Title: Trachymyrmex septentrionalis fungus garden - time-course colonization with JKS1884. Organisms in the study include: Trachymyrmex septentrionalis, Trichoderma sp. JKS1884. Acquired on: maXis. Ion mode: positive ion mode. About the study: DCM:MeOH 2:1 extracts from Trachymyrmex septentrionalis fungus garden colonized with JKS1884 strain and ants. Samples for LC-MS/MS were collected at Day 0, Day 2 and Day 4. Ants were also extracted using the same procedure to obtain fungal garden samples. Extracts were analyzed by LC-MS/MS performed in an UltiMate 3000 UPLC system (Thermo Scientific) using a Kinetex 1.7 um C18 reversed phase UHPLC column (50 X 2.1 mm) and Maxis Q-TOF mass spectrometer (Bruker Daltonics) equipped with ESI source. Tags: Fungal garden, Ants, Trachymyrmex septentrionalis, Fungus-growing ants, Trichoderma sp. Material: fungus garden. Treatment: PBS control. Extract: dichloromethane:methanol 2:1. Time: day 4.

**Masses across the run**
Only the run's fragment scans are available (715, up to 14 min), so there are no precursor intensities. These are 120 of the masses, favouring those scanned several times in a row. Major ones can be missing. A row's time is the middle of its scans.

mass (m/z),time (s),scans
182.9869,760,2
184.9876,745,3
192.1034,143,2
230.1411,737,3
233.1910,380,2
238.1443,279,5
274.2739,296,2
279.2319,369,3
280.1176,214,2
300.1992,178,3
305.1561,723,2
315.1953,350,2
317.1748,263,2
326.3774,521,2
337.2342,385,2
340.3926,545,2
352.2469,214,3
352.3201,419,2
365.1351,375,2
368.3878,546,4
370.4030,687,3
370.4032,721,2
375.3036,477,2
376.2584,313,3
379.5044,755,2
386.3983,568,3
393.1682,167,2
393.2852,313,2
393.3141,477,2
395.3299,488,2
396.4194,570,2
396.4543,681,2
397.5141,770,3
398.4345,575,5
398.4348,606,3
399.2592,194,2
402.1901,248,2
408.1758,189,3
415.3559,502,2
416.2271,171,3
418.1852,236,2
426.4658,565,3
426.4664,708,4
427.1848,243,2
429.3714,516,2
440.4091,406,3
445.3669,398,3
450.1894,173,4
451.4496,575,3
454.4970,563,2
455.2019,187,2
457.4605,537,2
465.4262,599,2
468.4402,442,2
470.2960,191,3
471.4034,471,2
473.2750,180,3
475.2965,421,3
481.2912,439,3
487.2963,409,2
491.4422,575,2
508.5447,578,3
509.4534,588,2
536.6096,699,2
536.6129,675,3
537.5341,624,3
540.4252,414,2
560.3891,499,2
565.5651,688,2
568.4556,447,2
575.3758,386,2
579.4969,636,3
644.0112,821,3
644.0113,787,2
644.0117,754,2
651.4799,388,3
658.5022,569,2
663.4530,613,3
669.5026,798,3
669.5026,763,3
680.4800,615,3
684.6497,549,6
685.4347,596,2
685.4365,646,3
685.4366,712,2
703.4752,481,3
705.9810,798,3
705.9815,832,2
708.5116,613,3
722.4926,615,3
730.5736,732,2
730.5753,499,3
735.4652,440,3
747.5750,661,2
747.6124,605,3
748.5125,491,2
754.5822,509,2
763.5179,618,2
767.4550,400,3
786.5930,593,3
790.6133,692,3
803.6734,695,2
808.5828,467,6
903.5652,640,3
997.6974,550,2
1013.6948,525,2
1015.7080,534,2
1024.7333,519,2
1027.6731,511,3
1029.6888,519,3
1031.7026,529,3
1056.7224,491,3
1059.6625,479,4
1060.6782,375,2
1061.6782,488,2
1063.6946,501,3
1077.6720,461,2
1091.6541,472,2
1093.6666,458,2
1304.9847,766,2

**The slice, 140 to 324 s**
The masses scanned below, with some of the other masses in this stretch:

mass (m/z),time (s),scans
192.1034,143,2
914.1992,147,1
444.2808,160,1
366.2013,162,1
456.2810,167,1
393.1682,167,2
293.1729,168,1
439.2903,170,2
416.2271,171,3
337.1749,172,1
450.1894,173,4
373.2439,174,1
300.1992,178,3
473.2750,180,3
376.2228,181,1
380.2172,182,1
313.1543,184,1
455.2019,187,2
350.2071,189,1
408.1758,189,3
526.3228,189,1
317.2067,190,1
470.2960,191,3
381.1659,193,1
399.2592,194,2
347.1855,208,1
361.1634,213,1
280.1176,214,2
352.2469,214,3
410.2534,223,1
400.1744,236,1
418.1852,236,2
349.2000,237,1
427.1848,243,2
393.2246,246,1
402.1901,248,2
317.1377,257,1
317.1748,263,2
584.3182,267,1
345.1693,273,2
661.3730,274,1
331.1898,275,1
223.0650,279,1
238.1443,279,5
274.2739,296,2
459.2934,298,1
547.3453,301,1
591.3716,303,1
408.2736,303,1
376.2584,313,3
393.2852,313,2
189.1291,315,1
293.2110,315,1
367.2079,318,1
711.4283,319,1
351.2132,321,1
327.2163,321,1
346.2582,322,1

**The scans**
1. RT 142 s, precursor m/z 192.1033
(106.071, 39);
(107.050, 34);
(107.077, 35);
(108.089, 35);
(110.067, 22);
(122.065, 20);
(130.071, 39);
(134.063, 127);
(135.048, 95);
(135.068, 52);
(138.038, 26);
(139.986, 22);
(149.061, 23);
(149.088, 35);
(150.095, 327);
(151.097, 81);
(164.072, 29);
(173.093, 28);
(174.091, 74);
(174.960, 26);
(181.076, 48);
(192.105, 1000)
Low-mass fragments fit 107.050 C7H7O+. No formula scored well. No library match.

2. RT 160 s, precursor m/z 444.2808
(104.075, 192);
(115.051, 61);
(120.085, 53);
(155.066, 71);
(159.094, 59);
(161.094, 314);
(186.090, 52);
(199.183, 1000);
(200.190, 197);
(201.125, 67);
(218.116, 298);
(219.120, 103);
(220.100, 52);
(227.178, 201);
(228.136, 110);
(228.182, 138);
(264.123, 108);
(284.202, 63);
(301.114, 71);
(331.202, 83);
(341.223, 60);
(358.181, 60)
Tentative composition C20H38N5O6+.
Fragment ions:
- 301.114 C11H17N4O6+
- 228.182 C10H22N5O+
- 228.136 C10H18N3O3+
- 227.178 C12H23N2O2+
- 218.116 C8H16N3O4+
- 201.125 C9H17N2O3+
- 199.183 C11H23N2O+
- 155.066 C3H11N2O5+
- 115.051 C4H7N2O2+

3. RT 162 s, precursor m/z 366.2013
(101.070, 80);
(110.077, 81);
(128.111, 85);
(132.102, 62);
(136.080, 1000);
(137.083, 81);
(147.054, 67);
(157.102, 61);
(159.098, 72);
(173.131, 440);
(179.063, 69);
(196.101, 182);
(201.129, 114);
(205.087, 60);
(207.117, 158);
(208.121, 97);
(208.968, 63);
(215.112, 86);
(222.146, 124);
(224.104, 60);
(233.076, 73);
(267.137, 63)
Tentative composition C18H28N3O5+.

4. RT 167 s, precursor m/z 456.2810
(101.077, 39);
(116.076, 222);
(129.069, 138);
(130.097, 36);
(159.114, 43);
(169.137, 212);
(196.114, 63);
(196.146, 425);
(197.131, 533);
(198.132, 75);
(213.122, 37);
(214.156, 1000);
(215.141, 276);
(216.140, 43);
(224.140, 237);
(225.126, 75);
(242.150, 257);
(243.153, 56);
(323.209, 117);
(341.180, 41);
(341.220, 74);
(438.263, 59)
Tentatively Gln-Leu-Val-Pro, CC(C)CC(NC(=O)C(N)CCC(N)=O)C(=O)NC(C(=O)N1CCCC1C(=O)O)C(C)C or a related isomer (C21H37N5O6, [M+H]+).
Ranked candidates for C21H37N5O6 [M+H]+:
- Gln-Leu-Val-Pro, CC(C)CC(NC(=O)C(N)CCC(N)=O)C(=O)NC(C(=O)N1CCCC1C(=O)O)C(C)C 23%
- CCC(C)C(NC(=O)C(N)CCC(N)=O)C(=O)NC(C(=O)N1CCCC1C(=O)O)C(C)C (in silico) 6%
- something else 71%
Fragment ions:
- 341.220 C16H29N4O4+
- 323.209 C16H27N4O3+
- 242.150 C11H20N3O3+
- 224.140 C11H18N3O2+
- 216.140 C14H18NO+
- 215.141 C10H19N2O3+
- 214.156 C10H20N3O2+
- 197.131 C10H17N2O2+
- 196.146 C10H18N3O+
- 196.114 C14H14N+
- 159.114 C7H15N2O2+

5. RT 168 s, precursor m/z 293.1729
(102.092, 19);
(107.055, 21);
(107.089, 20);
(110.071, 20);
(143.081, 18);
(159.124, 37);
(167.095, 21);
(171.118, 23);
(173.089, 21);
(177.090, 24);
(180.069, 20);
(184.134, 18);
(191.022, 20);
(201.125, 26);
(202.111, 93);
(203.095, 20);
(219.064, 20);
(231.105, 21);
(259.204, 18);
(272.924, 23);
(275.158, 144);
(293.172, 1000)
Tentative composition C15H26NaO4+. This scan alone may not settle the call.

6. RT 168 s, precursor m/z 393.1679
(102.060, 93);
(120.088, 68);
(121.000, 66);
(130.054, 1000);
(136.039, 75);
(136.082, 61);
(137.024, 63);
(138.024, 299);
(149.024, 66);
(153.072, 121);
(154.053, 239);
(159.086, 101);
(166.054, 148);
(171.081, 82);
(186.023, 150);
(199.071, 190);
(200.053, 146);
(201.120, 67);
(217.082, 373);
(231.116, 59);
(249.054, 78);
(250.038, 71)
Ion C16H29N2O7S+, likely [M+H]+ of C16H28N2O7S; structure open.
Fragment ions:
- 249.054 C8H13N2O5S+
- 231.116 C10H19N2O2S+
- 217.082 C8H13N2O5+
- 200.053 C12H10NS+
- 199.071 C8H11N2O4+
- 186.023 C7H8NO3S+
- 171.081 C12H11O+
- 166.054 C5H12NO3S+
- 159.086 C8H15OS+
- 154.053 C10H6N2+•
- 149.024 C8H5O3+
- 137.024 C7H5O3+
- 136.039 C7H6NO2+
- 130.054 C8H6N2+•

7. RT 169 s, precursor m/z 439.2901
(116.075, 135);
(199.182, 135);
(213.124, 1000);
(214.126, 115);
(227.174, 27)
Tentatively CCC(C)C(N)C(=O)NC(CC(C)C)C(=O)N1CCCC1C(=O)N1CCCC1C(=O)O or a related isomer (C22H38N4O5, [M+H]+).
Ranked candidates for C22H38N4O5 [M+H]+:
- CCC(C)C(N)C(=O)NC(CC(C)C)C(=O)N1CCCC1C(=O)N1CCCC1C(=O)O 15%
- CCC(C)C(NC(=O)C(N)CC(C)C)C(=O)N1CCCC1C(=O)N1CCCC1C(=O)O (in silico) 6%
- CC(C)CC(N)C(=O)NC(CC(C)C)C(=O)N1CCCC1C(=O)N1CCCC1C(=O)O (in silico) 5%
- CCC(C)C(N)C(=O)NC(C(=O)N1CCCC1C(=O)N1CCCC1C(=O)O)C(C)CC (in silico) 4%
- something else 70%
Fragment ions:
- 213.124 C10H17N2O3+
- 199.182 C11H23N2O+

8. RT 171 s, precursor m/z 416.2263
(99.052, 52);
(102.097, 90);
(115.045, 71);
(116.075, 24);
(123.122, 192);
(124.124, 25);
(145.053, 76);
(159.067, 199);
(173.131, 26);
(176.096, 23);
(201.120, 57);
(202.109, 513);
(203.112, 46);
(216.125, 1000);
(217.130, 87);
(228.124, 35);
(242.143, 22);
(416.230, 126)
Ion C20H34NO8+, likely [M+H]+ of C20H33NO8; structure open. This scan alone may not settle the call.
Fragment ions:
- 416.230 C20H34NO8+ (precursor)
- 216.125 C10H18NO4+
- 202.109 C9H16NO4+

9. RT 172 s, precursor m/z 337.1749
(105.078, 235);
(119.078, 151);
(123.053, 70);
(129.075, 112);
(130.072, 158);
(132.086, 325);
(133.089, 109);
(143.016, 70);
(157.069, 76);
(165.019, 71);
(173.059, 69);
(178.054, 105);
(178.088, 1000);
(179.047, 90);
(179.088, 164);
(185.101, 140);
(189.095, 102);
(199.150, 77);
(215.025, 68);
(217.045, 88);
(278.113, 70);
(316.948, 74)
Tentative composition C17H25N2O5+. Much of the strong signal is not assigned to this ion.

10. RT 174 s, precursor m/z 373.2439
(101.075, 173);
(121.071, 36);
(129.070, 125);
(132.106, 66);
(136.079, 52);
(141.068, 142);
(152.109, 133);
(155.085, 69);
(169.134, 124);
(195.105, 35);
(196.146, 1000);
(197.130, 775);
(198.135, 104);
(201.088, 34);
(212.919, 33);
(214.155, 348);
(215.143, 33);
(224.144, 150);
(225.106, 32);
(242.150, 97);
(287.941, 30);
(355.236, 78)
Ion C17H33N4O5+, likely [M+H]+ of C17H32N4O5; structure open.
Ranked candidates for C17H32N4O5 [M+H]+:
- Gln-Ile-Leu, CCC(C)C(NC(=O)C(N)CCC(N)=O)C(=O)NC(CC(C)C)C(=O)O 13%
- Gln-Leu-Leu, CC(C)CC(NC(=O)C(CC(C)C)NC(=O)C(N)CCC(N)=O)C(=O)O 12%
- Gln-Leu-Ile, CCC(C)C(NC(=O)C(CC(C)C)NC(=O)C(N)CCC(N)=O)C(=O)O 8%
- Gln-Ile-Ile, CCC(C)C(NC(=O)C(NC(=O)C(N)CCC(N)=O)C(C)CC)C(=O)O 6%
- something else 61%
Fragment ions:
- 355.236 C17H31N4O4+ (H2O lost)
- 242.150 C11H20N3O3+
- 224.144 C16H18N+
- 214.155 C10H20N3O2+
- 197.130 C10H17N2O2+
- 196.146 C10H18N3O+
- 169.134 C9H17N2O+
- 152.109 C9H14NO+
- 129.070 C10H9+

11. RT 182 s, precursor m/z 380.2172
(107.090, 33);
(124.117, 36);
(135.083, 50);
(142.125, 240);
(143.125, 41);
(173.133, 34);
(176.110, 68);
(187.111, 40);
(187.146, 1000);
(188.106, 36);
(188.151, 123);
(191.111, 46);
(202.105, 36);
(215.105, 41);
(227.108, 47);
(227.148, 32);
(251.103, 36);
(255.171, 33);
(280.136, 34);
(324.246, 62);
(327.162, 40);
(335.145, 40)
Tentative composition C19H30N3O5+.
Fragment ions:
- 215.105 C9H15N2O4+
- 187.146 C9H19N2O2+

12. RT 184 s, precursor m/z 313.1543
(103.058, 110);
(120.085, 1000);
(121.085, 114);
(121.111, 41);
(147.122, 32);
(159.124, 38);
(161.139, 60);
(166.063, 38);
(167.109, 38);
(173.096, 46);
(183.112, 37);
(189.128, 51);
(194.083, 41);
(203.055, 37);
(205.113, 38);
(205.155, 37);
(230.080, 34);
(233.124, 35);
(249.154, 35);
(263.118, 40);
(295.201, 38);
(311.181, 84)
Ion C18H21N2O3+, likely [M+H]+ of C18H20N2O3; structure open. Much of the strong signal is not assigned to this ion.

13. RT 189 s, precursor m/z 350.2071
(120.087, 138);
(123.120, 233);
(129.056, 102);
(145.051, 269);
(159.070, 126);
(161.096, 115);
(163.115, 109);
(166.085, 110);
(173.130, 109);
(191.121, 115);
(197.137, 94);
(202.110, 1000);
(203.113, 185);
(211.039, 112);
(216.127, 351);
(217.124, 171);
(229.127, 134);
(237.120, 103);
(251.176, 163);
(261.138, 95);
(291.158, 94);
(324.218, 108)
Ion C18H28N3O4+, likely [M+H]+ of C18H27N3O4; structure open. This scan alone may not settle the call.
Fragment ions:
- 251.176 C14H23N2O2+ (C4H5NO2 lost)
- 217.124 C14H17O2+
- 216.127 C13H16N2O+•
- 202.110 C9H16NO4+
- 173.130 C8H17N2O2+
- 161.096 C11H13O+
- 145.051 C6H9O4+
- 129.056 C6H9O3+

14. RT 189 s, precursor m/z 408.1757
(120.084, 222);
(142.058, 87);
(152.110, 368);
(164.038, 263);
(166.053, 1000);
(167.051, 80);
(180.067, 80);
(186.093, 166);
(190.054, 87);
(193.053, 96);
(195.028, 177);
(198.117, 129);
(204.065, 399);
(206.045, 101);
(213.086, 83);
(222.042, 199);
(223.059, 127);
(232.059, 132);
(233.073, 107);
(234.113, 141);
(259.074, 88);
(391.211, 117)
Ion C19H26N3O7+, likely [M+H]+ of C19H25N3O7; structure open. This scan alone may not settle the call.
Fragment ions:
- 259.074 C13H11N2O4+
- 234.113 C13H16NO3+
- 232.059 C7H10N3O6+
- 223.059 C6H11N2O7+
- 206.045 C10H8NO4+
- 204.065 C11H10NO3+
- 198.117 C13H14N2+•
- 195.028 C7H5N3O4+•
- 186.093 C12H12NO+
- 180.067 C9H10NO3+
- 167.051 C12H7O+
- 166.053 C11H6N2+•

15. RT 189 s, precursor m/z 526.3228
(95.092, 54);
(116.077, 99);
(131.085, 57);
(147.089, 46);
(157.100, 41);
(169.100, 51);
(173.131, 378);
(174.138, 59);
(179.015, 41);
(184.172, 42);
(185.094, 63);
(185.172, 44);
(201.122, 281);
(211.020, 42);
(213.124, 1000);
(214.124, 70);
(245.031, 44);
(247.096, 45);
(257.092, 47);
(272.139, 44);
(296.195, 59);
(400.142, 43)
Ion C25H44N5O7+, likely [M+H]+ of C25H43N5O7; structure open. Likely class: Polypeptides. This scan alone may not settle the call.
Fragment ions:
- 296.195 C10H26N5O5+
- 214.124 C14H16NO+
- 213.124 C10H17N2O3+
- 147.089 C4H11N4O2+

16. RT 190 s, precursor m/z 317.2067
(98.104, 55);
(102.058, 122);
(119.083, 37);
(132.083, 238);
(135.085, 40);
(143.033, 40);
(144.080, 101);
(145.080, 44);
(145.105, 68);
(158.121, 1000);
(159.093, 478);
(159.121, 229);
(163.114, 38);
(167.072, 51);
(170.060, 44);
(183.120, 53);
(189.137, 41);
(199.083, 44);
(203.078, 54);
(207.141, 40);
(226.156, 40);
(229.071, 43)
Composition C15H29N2O5+; not identified further. This scan alone may not settle the call. Much of the strong signal is not assigned to this ion.

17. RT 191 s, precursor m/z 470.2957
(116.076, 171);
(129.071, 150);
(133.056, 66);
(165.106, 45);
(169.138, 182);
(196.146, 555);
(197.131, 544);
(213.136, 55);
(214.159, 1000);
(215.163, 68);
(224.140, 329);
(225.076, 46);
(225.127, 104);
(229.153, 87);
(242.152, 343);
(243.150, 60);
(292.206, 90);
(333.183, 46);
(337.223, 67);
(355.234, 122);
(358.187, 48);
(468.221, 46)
Tentative composition C22H40N5O6+.
Ranked candidates for C22H39N5O6 [M+H]+:
- Gln-Leu-Leu-Pro, CC(C)CC(NC(=O)C(N)CCC(N)=O)C(=O)NC(CC(C)C)C(=O)N1CCCC1C(=O)O 17%
- something else 83%
Fragment ions:
- 355.234 C17H31N4O4+
- 243.150 C15H19N2O+
- 242.152 C11H20N3O3+
- 225.127 C14H15N3+•
- 225.076 C11H13O5+
- 224.140 C11H18N3O2+
- 214.159 C15H20N+
- 213.136 C9H17N4O2+
- 197.131 C10H17N2O2+
- 196.146 C10H18N3O+
- 129.071 C10H9+

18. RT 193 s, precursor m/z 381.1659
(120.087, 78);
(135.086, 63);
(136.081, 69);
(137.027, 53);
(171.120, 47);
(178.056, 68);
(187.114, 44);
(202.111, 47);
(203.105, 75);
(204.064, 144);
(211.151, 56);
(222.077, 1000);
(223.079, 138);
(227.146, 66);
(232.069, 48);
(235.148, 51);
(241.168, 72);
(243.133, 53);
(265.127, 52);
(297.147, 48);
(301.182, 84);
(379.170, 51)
Ion C18H25N2O7+, likely [M+H]+ of C18H24N2O7; structure open. This scan alone may not settle the call.
Fragment ions:
- 297.147 C14H21N2O5+ (C4H4O2 lost)
- 222.077 C11H12NO4+
- 203.105 C8H15N2O4+
- 187.114 C13H15O+

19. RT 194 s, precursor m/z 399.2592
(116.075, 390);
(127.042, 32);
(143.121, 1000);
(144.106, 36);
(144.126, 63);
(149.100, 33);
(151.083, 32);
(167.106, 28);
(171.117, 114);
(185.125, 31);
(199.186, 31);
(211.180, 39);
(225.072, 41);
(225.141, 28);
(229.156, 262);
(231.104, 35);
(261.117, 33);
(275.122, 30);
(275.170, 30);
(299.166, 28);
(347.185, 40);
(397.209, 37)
Ion C19H35N4O5+, likely [M+H]+ of C19H34N4O5; structure open. Much of the strong signal is not assigned to this ion.

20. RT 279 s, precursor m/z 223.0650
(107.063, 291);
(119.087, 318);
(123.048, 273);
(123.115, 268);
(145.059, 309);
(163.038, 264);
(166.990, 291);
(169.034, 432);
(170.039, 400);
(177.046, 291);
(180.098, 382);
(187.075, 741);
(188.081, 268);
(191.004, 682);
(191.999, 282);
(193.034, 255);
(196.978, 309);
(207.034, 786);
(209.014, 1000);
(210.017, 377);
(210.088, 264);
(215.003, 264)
Neutral losses: 3 H2O to 169.034. Low-mass fragments fit 119.087 C9H11+. No formula scored well. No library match.

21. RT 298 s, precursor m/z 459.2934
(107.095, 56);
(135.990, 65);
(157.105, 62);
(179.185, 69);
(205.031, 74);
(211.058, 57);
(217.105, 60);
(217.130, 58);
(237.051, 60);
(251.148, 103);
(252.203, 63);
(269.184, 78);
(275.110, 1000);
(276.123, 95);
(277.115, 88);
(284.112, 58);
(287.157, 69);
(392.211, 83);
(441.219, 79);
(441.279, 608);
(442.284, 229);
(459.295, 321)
Ion C22H44NaO8+, likely [M+Na]+ of C22H44O8; structure open. This scan alone may not settle the call.
Fragment ions:
- 459.295 C22H44NaO8+ (precursor)
- 275.110 C10H20NaO7+
- 217.105 C8H18NaO5+

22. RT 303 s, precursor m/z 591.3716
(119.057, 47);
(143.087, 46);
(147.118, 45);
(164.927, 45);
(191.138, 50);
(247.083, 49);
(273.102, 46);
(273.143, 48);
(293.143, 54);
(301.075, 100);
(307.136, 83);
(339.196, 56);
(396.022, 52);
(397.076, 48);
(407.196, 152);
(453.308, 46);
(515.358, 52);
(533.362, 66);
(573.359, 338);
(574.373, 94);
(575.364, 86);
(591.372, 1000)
Low-mass fragments fit 147.118 C11H15+, 143.087 C11H11+. No formula scored well. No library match.

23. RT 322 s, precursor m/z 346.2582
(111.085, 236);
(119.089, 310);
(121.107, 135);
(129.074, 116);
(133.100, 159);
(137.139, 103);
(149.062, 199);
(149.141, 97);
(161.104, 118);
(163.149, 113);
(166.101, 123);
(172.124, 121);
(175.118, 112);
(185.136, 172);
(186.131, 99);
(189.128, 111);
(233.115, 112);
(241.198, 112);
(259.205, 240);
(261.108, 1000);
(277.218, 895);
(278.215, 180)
Low-mass fragments fit 163.149 C12H19+, 149.141 C5H17N4O+. No formula scored well. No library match.

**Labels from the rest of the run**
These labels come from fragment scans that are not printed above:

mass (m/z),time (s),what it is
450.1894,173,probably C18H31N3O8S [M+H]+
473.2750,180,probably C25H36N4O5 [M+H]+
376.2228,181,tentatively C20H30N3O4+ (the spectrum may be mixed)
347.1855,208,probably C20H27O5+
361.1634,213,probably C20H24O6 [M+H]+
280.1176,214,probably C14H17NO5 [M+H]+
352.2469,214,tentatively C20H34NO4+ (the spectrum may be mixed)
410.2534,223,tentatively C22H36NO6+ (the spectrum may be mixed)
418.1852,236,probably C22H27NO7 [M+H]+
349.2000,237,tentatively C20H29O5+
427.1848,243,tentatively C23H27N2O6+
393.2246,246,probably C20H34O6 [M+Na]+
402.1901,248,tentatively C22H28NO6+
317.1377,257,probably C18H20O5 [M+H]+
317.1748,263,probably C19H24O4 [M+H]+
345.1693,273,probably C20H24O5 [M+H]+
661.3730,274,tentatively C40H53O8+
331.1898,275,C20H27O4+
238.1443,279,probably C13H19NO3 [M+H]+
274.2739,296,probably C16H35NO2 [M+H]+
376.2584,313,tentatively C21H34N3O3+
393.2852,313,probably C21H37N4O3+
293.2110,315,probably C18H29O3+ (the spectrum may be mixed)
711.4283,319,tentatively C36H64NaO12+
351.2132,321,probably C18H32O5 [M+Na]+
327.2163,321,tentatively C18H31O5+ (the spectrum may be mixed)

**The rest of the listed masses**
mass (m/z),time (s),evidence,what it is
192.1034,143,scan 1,not assigned
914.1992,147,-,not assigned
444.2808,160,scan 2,tentatively C20H38N5O6+
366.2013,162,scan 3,tentatively C18H28N3O5+
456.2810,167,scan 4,"tentatively Gln-Leu-Val-Pro or an isomer, C21H37N5O6 [M+H]+"
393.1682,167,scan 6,probably C16H28N2O7S [M+H]+
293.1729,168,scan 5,tentatively C15H26NaO4+
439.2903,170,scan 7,"tentatively CCC(C)C(N)C(=O)NC(CC(C)C)C(=O)N1CCCC1C(=O)N1CCCC1C(=O)O or an isomer, C22H38N4O5 [M+H]+"
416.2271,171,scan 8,probably C20H33NO8 [M+H]+
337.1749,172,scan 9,tentatively C17H25N2O5+ (the spectrum may be mixed)
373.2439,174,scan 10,probably C17H32N4O5 [M+H]+
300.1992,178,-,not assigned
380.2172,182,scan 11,tentatively C19H30N3O5+
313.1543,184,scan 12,probably C18H20N2O3 [M+H]+ (the spectrum may be mixed)
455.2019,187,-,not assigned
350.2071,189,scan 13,probably C18H27N3O4 [M+H]+
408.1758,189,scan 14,probably C19H25N3O7 [M+H]+
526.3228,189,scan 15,probably C25H43N5O7 [M+H]+
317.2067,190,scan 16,probably C15H29N2O5+ (the spectrum may be mixed)
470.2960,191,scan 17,tentatively C22H40N5O6+
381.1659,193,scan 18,probably C18H24N2O7 [M+H]+
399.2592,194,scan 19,probably C19H34N4O5 [M+H]+ (the spectrum may be mixed)
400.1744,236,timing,probably [M+H-H2O]+ of the molecule that gives 418.1852 (C22H27NO7)
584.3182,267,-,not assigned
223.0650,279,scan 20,not assigned
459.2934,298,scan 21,probably C22H44O8 [M+Na]+
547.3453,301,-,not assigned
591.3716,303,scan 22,not assigned
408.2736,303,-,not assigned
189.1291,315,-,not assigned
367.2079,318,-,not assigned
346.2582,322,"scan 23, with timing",probably [M+NH4]+ of the molecule that gives 351.2132 (C18H32O5)

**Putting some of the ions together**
- At 236 s, 2 masses probably come from one molecule, C22H27NO7: 418.1852 [M+H]+ and 400.1744 [M+H-H2O]+.
- At 321 s, 2 masses probably come from one molecule, C18H32O5: 351.2132 [M+Na]+ and 346.2582 [M+NH4]+.